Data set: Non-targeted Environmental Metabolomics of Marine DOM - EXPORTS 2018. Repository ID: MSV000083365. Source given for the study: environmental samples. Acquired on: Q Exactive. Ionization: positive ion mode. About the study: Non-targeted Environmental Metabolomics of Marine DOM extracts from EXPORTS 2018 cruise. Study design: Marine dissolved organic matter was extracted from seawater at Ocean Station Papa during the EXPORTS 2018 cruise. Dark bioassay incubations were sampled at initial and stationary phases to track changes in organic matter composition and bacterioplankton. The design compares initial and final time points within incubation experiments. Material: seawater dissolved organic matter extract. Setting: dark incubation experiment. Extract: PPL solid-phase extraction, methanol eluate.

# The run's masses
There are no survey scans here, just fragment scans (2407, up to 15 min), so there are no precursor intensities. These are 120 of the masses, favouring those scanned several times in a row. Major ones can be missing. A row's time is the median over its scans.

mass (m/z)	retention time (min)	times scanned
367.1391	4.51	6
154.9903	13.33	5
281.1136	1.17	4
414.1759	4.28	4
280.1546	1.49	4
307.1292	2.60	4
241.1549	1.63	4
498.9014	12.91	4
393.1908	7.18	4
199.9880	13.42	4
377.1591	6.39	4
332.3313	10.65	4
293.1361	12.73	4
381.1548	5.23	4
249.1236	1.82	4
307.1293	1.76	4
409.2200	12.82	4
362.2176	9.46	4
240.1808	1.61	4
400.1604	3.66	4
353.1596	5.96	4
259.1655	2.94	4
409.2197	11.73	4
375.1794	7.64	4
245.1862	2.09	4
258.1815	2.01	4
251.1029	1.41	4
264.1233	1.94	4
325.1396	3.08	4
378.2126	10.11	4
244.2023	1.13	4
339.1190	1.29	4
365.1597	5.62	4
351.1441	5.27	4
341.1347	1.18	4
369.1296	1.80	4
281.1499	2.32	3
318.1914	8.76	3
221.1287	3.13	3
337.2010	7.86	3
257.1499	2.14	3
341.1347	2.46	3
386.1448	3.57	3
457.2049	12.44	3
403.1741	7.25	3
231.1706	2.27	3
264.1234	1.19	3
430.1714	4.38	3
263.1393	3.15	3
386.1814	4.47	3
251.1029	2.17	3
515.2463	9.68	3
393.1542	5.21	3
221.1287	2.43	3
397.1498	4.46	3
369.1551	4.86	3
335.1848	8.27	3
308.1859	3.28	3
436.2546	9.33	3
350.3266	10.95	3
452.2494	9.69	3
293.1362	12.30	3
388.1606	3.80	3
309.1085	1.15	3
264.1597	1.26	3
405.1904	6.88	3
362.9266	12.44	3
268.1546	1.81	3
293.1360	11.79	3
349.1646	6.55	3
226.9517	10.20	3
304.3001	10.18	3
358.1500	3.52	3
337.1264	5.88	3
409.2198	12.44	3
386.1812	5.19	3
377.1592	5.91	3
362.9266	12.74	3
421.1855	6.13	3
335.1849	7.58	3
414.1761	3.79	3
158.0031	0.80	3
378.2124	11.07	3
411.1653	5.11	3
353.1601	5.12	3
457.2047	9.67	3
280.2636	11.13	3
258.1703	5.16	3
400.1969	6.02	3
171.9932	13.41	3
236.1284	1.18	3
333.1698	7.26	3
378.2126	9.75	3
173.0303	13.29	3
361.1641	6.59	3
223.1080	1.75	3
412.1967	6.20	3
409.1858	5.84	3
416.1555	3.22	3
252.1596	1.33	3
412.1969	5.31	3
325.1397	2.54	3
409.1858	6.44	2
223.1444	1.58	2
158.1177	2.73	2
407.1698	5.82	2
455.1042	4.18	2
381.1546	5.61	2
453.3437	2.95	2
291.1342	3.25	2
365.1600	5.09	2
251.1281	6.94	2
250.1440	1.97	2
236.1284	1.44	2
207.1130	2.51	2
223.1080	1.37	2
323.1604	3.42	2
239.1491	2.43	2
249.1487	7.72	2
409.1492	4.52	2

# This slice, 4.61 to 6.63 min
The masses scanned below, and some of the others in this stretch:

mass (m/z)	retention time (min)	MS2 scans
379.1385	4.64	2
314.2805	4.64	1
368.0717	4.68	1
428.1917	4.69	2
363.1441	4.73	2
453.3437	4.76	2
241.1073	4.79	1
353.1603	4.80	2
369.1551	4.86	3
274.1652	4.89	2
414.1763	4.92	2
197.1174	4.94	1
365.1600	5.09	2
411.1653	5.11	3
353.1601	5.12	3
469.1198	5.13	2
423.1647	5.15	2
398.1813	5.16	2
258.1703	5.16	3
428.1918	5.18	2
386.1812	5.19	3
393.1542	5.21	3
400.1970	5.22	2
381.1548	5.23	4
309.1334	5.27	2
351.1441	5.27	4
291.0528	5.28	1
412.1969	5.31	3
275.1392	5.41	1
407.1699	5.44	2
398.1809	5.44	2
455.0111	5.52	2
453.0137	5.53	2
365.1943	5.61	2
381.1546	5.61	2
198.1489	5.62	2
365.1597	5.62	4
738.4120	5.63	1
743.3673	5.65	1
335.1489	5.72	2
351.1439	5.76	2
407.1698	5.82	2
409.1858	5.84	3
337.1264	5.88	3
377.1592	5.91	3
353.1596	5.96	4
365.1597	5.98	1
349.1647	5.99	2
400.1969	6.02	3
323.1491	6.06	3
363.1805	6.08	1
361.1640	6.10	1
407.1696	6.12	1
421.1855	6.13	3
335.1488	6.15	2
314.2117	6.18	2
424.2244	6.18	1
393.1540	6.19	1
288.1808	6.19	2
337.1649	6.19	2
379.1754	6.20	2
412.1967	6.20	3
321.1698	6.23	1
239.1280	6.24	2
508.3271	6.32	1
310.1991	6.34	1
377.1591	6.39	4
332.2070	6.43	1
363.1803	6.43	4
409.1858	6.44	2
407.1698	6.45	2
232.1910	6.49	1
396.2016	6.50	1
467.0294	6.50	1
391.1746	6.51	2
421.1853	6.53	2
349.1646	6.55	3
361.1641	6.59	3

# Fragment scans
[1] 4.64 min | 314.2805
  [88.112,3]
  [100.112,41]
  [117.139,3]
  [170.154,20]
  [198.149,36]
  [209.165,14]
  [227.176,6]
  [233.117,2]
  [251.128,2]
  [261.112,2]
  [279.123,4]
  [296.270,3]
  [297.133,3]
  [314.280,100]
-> C17H36N3O2+; most likely C17H35N3O2 as [M+H]+. No structure assigned.
Possible structures for C17H35N3O2 [M+H]+ (probability):
- CCCCCNC(=O)CCCCC(=O)NCCCCCCN (in silico) (0.20)
- not listed (0.80)
Assigned peaks:
- 88.112: C5H14N+
- 100.112: C6H14N+
- 117.139: C6H17N2+
- 170.154: C10H20NO+
- 198.149: C11H20NO2+
- 227.176: C12H23N2O2+ loss of C5H13N
- 296.270: C17H34N3O+ loss of H2O
- 314.280: precursor

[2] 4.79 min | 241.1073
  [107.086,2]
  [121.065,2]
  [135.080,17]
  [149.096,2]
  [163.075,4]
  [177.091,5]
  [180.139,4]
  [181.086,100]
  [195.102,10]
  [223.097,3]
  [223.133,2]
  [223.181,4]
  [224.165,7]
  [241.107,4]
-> C12H17O5+; most likely C12H16O5 as [M+H]+. No structure assigned.
Assigned peaks:
- 135.080: C9H11O+
- 163.075: C10H11O2+ loss of C2H6O3
- 177.091: C11H13O2+ loss of CH2O2 + H2O
- 181.086: C10H13O3+ loss of C2H4O2
- 195.102: C11H15O3+ loss of CH2O2
- 241.107: precursor

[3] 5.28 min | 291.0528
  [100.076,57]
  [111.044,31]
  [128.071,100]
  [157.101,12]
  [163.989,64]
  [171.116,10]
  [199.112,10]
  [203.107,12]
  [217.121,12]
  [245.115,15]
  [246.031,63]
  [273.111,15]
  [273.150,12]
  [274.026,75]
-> Mass differences fit NH3 to 274.026, CH3NO to 246.031. Small ions: 111.044 C6H7O2+. Ranked ion formulas (unconfirmed): C13H12N2O4P+, score 0.16; C10H12N4NaO3S+, score 0.13. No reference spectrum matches.

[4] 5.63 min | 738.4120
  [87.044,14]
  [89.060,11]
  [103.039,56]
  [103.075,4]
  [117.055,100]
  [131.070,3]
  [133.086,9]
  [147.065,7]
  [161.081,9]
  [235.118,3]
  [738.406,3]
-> Tentatively COC(=O)COCCOCCOCCOCCOCCOCCOCCOCCOCCOCCOCCOCCOCCOCC(=O)O (C31H60O18, [M+NH4]+).
Possible structures for C31H60O18 [M+NH4]+ (probability):
- COC(=O)COCCOCCOCCOCCOCCOCCOCCOCCOCCOCCOCCOCCOCCOCC(=O)O (0.54)
- not listed (0.46)
Assigned peaks:
- 87.044: C4H7O2+
- 89.060: C4H9O2+
- 103.039: C4H7O3+
- 117.055: C5H9O3+
- 133.086: C6H13O3+
- 147.065: C6H11O4+
- 161.081: C7H13O4+
- 738.406: precursor

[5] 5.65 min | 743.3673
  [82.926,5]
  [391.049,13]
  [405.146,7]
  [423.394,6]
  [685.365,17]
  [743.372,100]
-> Comes out with scan 4, and together they fit one molecule, C31H60O18, as [M+NH4]+ there and [M+Na]+ here. The ion is then C31H60NaO18+.
Assigned peaks:
- 685.365: C31H57O16+
- 743.372: precursor

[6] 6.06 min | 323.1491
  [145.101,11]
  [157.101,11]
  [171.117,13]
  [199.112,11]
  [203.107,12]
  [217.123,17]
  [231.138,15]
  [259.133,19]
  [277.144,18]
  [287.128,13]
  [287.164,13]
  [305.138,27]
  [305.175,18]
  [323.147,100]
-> Composition C17H23O6+; not identified further.
Assigned peaks:
- 145.101: C11H13+
- 157.101: C12H13+
- 171.117: C13H15+
- 199.112: C14H15O+
- 203.107: C13H15O2+
- 217.123: C14H17O2+
- 231.138: C15H19O2+ loss of C2H4O4
- 259.133: C16H19O3+ loss of CH2O2 + H2O
- 277.144: C16H21O4+ loss of CH2O2
- 287.128: C17H19O4+ loss of 2 H2O
- 305.138: C17H21O5+ loss of H2O
- 323.147: precursor

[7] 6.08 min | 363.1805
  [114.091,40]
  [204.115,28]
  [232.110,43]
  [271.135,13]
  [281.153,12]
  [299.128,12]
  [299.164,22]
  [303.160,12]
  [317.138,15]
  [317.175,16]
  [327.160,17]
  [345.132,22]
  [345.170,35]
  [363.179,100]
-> Composition C20H27O6+; not identified further.
Assigned peaks:
- 204.115: C13H16O2+•
- 232.110: C14H16O3+•
- 281.153: C19H21O2+
- 299.128: C18H19O4+
- 299.164: C19H23O3+ loss of CH2O2 + H2O
- 303.160: C18H23O4+ loss of C2H4O2
- 317.138: C18H21O5+ loss of C2H6O
- 317.175: C19H25O4+ loss of CH2O2
- 327.160: C20H23O4+ loss of 2 H2O
- 345.170: C20H25O5+ loss of H2O
- 363.179: precursor

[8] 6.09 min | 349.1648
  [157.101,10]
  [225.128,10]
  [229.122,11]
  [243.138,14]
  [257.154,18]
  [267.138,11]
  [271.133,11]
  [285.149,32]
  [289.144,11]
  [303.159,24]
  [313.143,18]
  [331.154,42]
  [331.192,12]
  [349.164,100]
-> Composition C19H25O6+; not identified further.
Assigned peaks:
- 157.101: C12H13+
- 225.128: C16H17O+
- 229.122: C15H17O2+
- 243.138: C16H19O2+
- 257.154: C17H21O2+ loss of C2H4O4
- 267.138: C18H19O2+
- 271.133: C17H19O3+ loss of C2H6O3
- 285.149: C18H21O3+ loss of CH2O2 + H2O
- 289.144: C17H21O4+ loss of C2H4O2
- 303.159: C18H23O4+ loss of CH2O2
- 313.143: C19H21O4+ loss of 2 H2O
- 331.154: C19H23O5+ loss of H2O
- 349.164: precursor

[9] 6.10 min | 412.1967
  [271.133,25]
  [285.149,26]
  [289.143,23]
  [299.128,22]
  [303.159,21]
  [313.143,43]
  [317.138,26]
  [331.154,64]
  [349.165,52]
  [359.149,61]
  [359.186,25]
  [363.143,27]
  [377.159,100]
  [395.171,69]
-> C20H30NO8+; most likely C20H26O8 as [M+NH4]+. No structure assigned.
Assigned peaks:
- 271.133: C17H19O3+
- 285.149: C18H21O3+
- 289.143: C17H21O4+
- 299.128: C18H19O4+
- 303.159: C18H23O4+
- 313.143: C19H21O4+
- 317.138: C18H21O5+
- 331.154: C19H23O5+
- 349.165: C19H25O6+ loss of CH5NO2
- 359.149: C20H23O6+ loss of 2 H2O + NH3
- 363.143: C19H23O7+
- 377.159: C20H25O7+ loss of H2O + NH3
- 395.171: C20H27O8+ loss of NH3

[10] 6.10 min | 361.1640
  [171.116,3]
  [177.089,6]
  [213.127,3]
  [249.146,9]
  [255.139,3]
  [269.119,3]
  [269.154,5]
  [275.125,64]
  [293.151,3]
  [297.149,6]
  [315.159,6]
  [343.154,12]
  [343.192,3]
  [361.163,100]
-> C18H26NaO6+; most likely C18H26O6 as [M+Na]+. No structure assigned.
Assigned peaks:
- 171.116: C13H15+
- 177.089: C9H14NaO2+
- 213.127: C15H17O+
- 249.146: C13H22NaO3+
- 255.139: C17H19O2+
- 269.154: C18H21O2+
- 275.125: C14H20NaO4+ loss of C4H6O2
- 361.163: precursor

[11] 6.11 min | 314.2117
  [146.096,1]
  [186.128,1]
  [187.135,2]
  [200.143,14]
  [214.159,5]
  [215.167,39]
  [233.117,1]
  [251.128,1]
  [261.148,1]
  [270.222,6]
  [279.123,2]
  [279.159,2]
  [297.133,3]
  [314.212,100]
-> C20H28NO2+; most likely C20H27NO2 as [M+H]+. No structure assigned.
Assigned peaks:
- 200.143: C14H18N+
- 214.159: C15H20N+
- 215.167: C15H21N+•
- 270.222: C19H28N+ loss of CO2
- 314.212: precursor

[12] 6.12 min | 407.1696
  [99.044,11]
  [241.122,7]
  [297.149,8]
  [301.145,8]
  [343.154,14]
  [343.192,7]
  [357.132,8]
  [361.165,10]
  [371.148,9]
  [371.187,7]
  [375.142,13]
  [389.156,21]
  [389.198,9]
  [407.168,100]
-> Tentative composition C21H27O8+.
Assigned peaks:
- 99.044: C5H7O2+
- 241.122: C16H17O2+
- 297.149: C19H21O3+
- 301.145: C18H21O4+
- 343.154: C20H23O5+ loss of CH2O2 + H2O
- 361.165: C20H25O6+ loss of CH2O2
- 371.148: C21H23O6+ loss of 2 H2O
- 407.168: precursor

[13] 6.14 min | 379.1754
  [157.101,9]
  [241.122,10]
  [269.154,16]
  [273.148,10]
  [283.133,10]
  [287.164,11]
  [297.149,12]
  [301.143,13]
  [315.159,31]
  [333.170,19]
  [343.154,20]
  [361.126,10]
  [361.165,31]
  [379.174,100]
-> C20H27O7+; most likely C20H26O7 as [M+H]+. No structure assigned.
Assigned peaks:
- 157.101: C12H13+
- 241.122: C16H17O2+
- 269.154: C18H21O2+
- 273.148: C17H21O3+
- 283.133: C18H19O3+
- 287.164: C18H23O3+ loss of C2H4O4
- 297.149: C19H21O3+
- 301.143: C18H21O4+ loss of C2H6O3
- 315.159: C19H23O4+ loss of CH2O2 + H2O
- 333.170: C19H25O5+ loss of CH2O2
- 343.154: C20H23O5+ loss of 2 H2O
- 361.165: C20H25O6+ loss of H2O
- 379.174: precursor

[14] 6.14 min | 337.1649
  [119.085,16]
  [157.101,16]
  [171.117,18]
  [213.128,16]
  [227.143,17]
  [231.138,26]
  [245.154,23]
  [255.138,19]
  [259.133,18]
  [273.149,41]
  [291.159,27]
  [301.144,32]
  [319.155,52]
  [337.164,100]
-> Composition C18H25O6+; not identified further.
Assigned peaks:
- 119.085: C9H11+
- 157.101: C12H13+
- 171.117: C13H15+
- 213.128: C15H17O+
- 227.143: C16H19O+
- 231.138: C15H19O2+
- 245.154: C16H21O2+ loss of C2H4O4
- 255.138: C17H19O2+
- 259.133: C16H19O3+ loss of C2H6O3
- 273.149: C17H21O3+ loss of CH2O2 + H2O
- 291.159: C17H23O4+ loss of CH2O2
- 301.144: C18H21O4+ loss of 2 H2O
- 319.155: C18H23O5+ loss of H2O
- 337.164: precursor

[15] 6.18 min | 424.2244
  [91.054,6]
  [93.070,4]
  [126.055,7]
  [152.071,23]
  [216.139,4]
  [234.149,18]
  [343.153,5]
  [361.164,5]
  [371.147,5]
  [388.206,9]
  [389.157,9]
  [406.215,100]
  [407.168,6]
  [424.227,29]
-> Mass differences fit H2O to 406.215. Small ions: 152.071 C8H10NO2+, 126.055 C6H8NO2+, 91.054 C7H7+. Ranked ion formulas (unconfirmed): C22H35NO5P+, score 0.22. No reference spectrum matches.

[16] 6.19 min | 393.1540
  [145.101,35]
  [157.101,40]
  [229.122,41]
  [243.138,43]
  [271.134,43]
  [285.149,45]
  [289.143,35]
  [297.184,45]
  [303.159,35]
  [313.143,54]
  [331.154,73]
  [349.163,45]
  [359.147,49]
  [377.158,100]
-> C20H25O8+; most likely C20H24O8 as [M+H]+. No structure assigned.
Assigned peaks:
- 145.101: C11H13+
- 157.101: C12H13+
- 229.122: C15H17O2+
- 243.138: C16H19O2+
- 271.134: C17H19O3+
- 285.149: C18H21O3+
- 289.143: C17H21O4+
- 303.159: C18H23O4+ loss of C2H2O4
- 313.143: C19H21O4+ loss of CH4O4
- 331.154: C19H23O5+ loss of CH2O3

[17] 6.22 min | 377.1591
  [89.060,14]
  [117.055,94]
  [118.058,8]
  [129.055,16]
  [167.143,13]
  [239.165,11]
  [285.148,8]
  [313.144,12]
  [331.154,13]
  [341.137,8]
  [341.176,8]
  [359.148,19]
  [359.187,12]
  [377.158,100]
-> Composition C20H25O7+; not identified further.
Assigned peaks:
- 89.060: C4H9O2+
- 117.055: C5H9O3+
- 129.055: C6H9O3+
- 167.143: C11H19O+
- 285.148: C18H21O3+ loss of C2H4O4
- 313.144: C19H21O4+ loss of CH2O2 + H2O
- 331.154: C19H23O5+ loss of CH2O2
- 359.148: C20H23O6+ loss of H2O
- 377.158: precursor

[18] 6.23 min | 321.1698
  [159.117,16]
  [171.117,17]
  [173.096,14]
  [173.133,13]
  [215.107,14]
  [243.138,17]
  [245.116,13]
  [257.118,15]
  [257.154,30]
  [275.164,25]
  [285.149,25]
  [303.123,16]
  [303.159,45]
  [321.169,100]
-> C18H25O5+; most likely C18H24O5 as [M+H]+. No structure assigned.
Assigned peaks:
- 159.117: C12H15+
- 171.117: C13H15+
- 173.096: C12H13O+
- 173.133: C13H17+
- 215.107: C14H15O2+
- 243.138: C16H19O2+ loss of C2H6O3
- 257.118: C16H17O3+
- 257.154: C17H21O2+ loss of CH2O2 + H2O
- 275.164: C17H23O3+ loss of CH2O2
- 285.149: C18H21O3+ loss of 2 H2O
- 303.159: C18H23O4+ loss of H2O
- 321.169: precursor

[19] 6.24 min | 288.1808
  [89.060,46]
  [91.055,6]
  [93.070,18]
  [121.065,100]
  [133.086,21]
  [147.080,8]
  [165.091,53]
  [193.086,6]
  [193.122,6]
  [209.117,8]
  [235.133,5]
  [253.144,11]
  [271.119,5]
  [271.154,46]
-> Composition C14H26NO5+; not identified further.
Assigned peaks:
- 89.060: C4H9O2+
- 91.055: C7H7+
- 93.070: C7H9+
- 121.065: C8H9O+
- 133.086: C6H13O3+
- 147.080: C10H11O+
- 193.086: C11H13O3+
- 193.122: C12H17O2+
- 209.117: C12H17O3+
- 235.133: C14H19O3+ loss of 2 H2O + NH3
- 253.144: C14H21O4+ loss of H2O + NH3
- 271.154: C14H23O5+ loss of NH3

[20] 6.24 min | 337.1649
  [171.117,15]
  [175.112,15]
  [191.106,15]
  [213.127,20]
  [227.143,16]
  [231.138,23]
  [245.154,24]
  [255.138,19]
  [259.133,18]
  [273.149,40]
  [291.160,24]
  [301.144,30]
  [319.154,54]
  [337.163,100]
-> C18H25O6+; most likely C18H24O6 as [M+H]+. No structure assigned.
Assigned peaks:
- 171.117: C13H15+
- 175.112: C12H15O+
- 191.106: C12H15O2+
- 213.127: C15H17O+
- 227.143: C16H19O+
- 231.138: C15H19O2+
- 245.154: C16H21O2+ loss of C2H4O4
- 255.138: C17H19O2+
- 259.133: C16H19O3+ loss of C2H6O3
- 273.149: C17H21O3+ loss of CH2O2 + H2O
- 291.160: C17H23O4+ loss of CH2O2
- 301.144: C18H21O4+ loss of 2 H2O
- 319.154: C18H23O5+ loss of H2O
- 337.163: precursor

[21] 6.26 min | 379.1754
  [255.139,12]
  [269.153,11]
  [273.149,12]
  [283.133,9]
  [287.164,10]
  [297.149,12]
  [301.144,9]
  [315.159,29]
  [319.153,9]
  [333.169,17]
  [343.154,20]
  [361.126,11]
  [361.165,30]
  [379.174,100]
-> C20H27O7+; most likely C20H26O7 as [M+H]+. No structure assigned.
Assigned peaks:
- 255.139: C17H19O2+
- 269.153: C18H21O2+
- 273.149: C17H21O3+
- 283.133: C18H19O3+
- 287.164: C18H23O3+ loss of C2H4O4
- 297.149: C19H21O3+
- 301.144: C18H21O4+ loss of C2H6O3
- 315.159: C19H23O4+ loss of CH2O2 + H2O
- 319.153: C18H23O5+ loss of C2H4O2
- 333.169: C19H25O5+ loss of CH2O2
- 343.154: C20H23O5+ loss of 2 H2O
- 361.165: C20H25O6+ loss of H2O
- 379.174: precursor

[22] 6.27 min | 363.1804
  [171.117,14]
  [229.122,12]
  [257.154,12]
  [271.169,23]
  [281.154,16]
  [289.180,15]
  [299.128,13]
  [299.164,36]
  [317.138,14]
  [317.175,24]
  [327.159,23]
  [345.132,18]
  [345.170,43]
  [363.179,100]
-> C20H27O6+; most likely C20H26O6 as [M+H]+. No structure assigned.
Assigned peaks:
- 171.117: C13H15+
- 229.122: C15H17O2+
- 257.154: C17H21O2+
- 271.169: C18H23O2+ loss of C2H4O4
- 281.154: C19H21O2+
- 289.180: C18H25O3+ loss of C2H2O3
- 299.128: C18H19O4+
- 299.164: C19H23O3+ loss of CH2O2 + H2O
- 317.138: C18H21O5+ loss of C2H6O
- 317.175: C19H25O4+ loss of CH2O2
- 327.159: C20H23O4+ loss of 2 H2O
- 345.170: C20H25O5+ loss of H2O
- 363.179: precursor

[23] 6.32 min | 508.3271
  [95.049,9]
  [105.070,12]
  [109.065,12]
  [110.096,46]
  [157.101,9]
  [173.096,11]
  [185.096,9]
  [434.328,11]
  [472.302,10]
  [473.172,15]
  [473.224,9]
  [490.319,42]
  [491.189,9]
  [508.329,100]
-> Tentative composition C28H46NO7+.
Assigned peaks:
- 95.049: C6H7O+
- 105.070: C8H9+
- 109.065: C7H9O+
- 110.096: C7H12N+
- 157.101: C12H13+
- 173.096: C12H13O+
- 185.096: C13H13O+
- 434.328: C26H44NO4+ loss of C2H2O3
- 508.329: precursor

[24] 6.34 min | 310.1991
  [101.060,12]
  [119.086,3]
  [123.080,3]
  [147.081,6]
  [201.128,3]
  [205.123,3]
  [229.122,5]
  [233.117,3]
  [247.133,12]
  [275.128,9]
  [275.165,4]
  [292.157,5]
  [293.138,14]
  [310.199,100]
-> Composition C15H29NNaO4+; not identified further. Another ion of the same compound would help confirm this.

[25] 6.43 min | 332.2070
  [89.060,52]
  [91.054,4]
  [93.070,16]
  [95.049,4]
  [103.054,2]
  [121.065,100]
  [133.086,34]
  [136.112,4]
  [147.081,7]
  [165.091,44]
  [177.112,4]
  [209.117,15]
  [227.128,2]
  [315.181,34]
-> Likely 2-[2-[2-[2-(2-phenoxyethoxy)ethoxy]ethoxy]ethoxy]ethanol, OCCOCCOCCOCCOCCOc1ccccc1 (C16H26O6, [M+NH4]+).
Possible structures for C16H26O6 [M+NH4]+ (probability):
- 2-[2-[2-[2-(2-phenoxyethoxy)ethoxy]ethoxy]ethoxy]ethanol, OCCOCCOCCOCCOCCOc1ccccc1 (0.76)
- not listed (0.24)
Assigned peaks:
- 89.060: C4H9O2+ from *CCOCCO
- 93.070: C7H9+
- 121.065: C8H9O+ from *CCOc1ccccc1
- 133.086: C6H13O3+ from *CCOCCOCCO
- 147.081: C10H11O+
- 165.091: C10H13O2+ from *CCOCCOc1ccccc1
- 177.112: C8H17O4+ from *CCOCCOCCOCCO
- 315.181: C16H27O6+ loss of NH3

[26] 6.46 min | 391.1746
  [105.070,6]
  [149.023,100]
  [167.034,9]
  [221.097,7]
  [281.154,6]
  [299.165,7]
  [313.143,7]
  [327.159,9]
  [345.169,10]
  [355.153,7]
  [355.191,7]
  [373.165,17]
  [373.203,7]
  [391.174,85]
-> C21H27O7+; most likely C21H26O7 as [M+H]+. No structure assigned.
Assigned peaks:
- 105.070: C8H9+
- 149.023: C8H5O3+
- 167.034: C8H7O4+
- 281.154: C19H21O2+
- 299.165: C19H23O3+ loss of C2H4O4
- 313.143: C19H21O4+ loss of C2H6O3
- 327.159: C20H23O4+ loss of CH2O2 + H2O
- 345.169: C20H25O5+ loss of CH2O2
- 355.153: C21H23O5+ loss of 2 H2O
- 373.165: C21H25O6+ loss of H2O
- 391.174: precursor

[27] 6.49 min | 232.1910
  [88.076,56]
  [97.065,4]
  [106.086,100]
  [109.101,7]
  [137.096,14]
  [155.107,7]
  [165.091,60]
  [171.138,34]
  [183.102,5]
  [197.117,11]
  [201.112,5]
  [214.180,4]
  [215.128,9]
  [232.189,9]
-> Tentatively N,N-bis(2-hydroxyethyl)octanamide, CCCCCCCC(=O)N(CCO)CCO (C12H25NO3, [M+H]+).
Possible structures for C12H25NO3 [M+H]+ (probability):
- N,N-bis(2-hydroxyethyl)octanamide, CCCCCCCC(=O)N(CCO)CCO (0.60)
- not listed (0.40)
Assigned peaks:
- 88.076: C4H10NO+
- 106.086: C4H12NO2+
- 109.101: C8H13+
- 137.096: C9H13O+
- 155.107: C9H15O2+
- 171.138: C10H19O2+ loss of C2H7NO
- 214.180: C12H24NO2+ loss of H2O
- 232.189: precursor

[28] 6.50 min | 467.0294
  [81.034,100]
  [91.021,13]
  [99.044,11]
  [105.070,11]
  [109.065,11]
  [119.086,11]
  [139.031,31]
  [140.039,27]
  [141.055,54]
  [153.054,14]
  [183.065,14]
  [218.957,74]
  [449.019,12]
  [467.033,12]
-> Mass differences fit H2O to 449.019. Small ions: 153.054 C8H9O3+, 141.055 C7H9O3+, 119.086 C9H11+, 109.065 C7H9O+, 105.070 C8H9+, 99.044 C5H7O2+, 81.034 C5H5O+. No confident formula. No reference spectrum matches.

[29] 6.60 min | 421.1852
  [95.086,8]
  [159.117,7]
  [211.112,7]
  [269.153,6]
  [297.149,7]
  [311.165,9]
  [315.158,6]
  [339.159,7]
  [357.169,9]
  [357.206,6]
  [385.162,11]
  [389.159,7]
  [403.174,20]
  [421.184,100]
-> C22H29O8+; most likely C22H28O8 as [M+H]+. No structure assigned.
Possible structures for C22H28O8 [M+H]+ (probability):
- CC1CC12C(=O)C1=C(C(=O)C2O)C2(C)CCCC(C)(CC(=O)O)C2C(O)C1OC=O (0.10)
- not listed (0.90)
Assigned peaks:
- 95.086: C7H11+
- 159.117: C12H15+
- 211.112: C15H15O+
- 269.153: C18H21O2+
- 297.149: C19H21O3+
- 311.165: C20H23O3+
- 339.159: C21H23O4+
- 357.169: C21H25O5+ loss of CH2O2 + H2O
- 389.159: C21H25O7+ loss of CH4O
- 421.184: precursor

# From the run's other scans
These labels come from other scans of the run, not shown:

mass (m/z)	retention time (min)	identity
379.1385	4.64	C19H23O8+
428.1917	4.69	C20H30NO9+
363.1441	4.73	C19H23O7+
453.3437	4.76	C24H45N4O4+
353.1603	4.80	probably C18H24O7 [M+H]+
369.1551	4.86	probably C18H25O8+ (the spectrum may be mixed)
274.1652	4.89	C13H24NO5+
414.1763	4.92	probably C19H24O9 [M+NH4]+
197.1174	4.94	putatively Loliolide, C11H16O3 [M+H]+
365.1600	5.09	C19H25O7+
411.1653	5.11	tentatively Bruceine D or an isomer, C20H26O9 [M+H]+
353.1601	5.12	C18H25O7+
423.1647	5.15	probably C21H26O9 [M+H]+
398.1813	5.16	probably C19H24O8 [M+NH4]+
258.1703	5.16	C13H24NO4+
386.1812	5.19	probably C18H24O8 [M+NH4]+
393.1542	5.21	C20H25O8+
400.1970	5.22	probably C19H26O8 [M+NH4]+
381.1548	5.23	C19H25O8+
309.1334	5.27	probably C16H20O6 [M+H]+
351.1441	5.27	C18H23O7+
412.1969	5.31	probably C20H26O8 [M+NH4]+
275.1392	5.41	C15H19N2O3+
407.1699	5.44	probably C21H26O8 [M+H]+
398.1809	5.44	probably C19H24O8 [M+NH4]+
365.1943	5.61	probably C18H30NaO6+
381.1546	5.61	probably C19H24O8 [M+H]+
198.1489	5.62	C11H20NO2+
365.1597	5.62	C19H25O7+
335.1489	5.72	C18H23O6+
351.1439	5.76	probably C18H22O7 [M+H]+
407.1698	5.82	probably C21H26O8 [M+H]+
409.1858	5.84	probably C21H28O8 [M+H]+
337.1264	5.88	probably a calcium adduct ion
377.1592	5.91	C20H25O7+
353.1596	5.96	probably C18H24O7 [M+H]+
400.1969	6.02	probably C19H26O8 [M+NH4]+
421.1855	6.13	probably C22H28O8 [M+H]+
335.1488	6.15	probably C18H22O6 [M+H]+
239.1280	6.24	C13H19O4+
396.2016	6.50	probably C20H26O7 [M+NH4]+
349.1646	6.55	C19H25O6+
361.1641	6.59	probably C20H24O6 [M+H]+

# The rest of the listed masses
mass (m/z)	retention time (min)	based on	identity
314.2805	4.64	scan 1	probably C17H35N3O2 [M+H]+
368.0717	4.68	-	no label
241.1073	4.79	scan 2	probably C12H16O5 [M+H]+
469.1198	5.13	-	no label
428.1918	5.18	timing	probably [M+NH4]+ of the molecule that gives 411.1653 (tentatively Bruceine D or an isomer)
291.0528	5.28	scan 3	no label
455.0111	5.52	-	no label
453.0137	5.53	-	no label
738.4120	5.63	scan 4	tentatively COC(=O)COCCOCCOCCOCCOCCOCCOCCOCCOCCOCCOCCOCCOCCOCC(=O)O, C31H60O18 [M+NH4]+, usually a lab contaminant
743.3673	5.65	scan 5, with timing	probably [M+Na]+ of the molecule that gives 738.4120 (C31H60O18), usually a lab contaminant
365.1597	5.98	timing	probably [M+H-H2O]+ of the molecule that gives 400.1969 (C19H26O8)
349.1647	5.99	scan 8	C19H25O6+
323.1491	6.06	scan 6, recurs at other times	C17H23O6+ (perhaps background, or a peak's tail)
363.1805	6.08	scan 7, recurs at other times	C20H27O6+ (perhaps background, or a peak's tail)
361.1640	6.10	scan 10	probably C18H26O6 [M+Na]+
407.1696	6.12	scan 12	tentatively C21H27O8+
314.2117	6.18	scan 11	probably C20H27NO2 [M+H]+
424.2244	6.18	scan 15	no label
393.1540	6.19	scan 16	probably C20H24O8 [M+H]+
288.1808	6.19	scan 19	C14H26NO5+
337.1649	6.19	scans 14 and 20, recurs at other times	probably C18H24O6 [M+H]+ (perhaps background, or a peak's tail)
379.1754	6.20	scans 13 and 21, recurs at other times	probably C20H26O7 [M+H]+ (perhaps background, or a peak's tail)
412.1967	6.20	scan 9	probably C20H26O8 [M+NH4]+
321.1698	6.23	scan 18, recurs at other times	probably C18H24O5 [M+H]+ (perhaps background, or a peak's tail)
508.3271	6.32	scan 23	tentatively C28H46NO7+
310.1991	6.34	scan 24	probably C15H29NNaO4+
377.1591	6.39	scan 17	C20H25O7+
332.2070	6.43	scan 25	likely 2-[2-[2-[2-(2-phenoxyethoxy)ethoxy]ethoxy]ethoxy]ethanol, C16H26O6 [M+NH4]+, usually a lab contaminant
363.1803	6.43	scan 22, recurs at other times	probably C20H26O6 [M+H]+ (perhaps background, or a peak's tail)
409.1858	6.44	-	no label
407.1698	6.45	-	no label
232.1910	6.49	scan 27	tentatively N,N-bis(2-hydroxyethyl)octanamide, C12H25NO3 [M+H]+, usually a lab contaminant
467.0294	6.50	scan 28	no label
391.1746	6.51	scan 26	probably C21H26O7 [M+H]+
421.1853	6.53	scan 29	probably C22H28O8 [M+H]+

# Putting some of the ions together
- At 5.11 min, 2 masses probably come from one molecule, tentatively Bruceine D or an isomer (C20H26O9): 411.1653 [M+H]+ and 428.1918 [M+NH4]+.
- At 5.63 min, 2 masses probably come from one molecule, tentatively COC(=O)COCCOCCOCCOCCOCCOCCOCCOCCOCCOCCOCCOCCOCCOCC(=O)O (C31H60O18), usually a lab contaminant: 738.4120 [M+NH4]+ and 743.3673 [M+Na]+.
- At 6.02 min, 2 masses probably come from one molecule, C19H26O8: 400.1969 [M+NH4]+ and 365.1597 [M+H-H2O]+.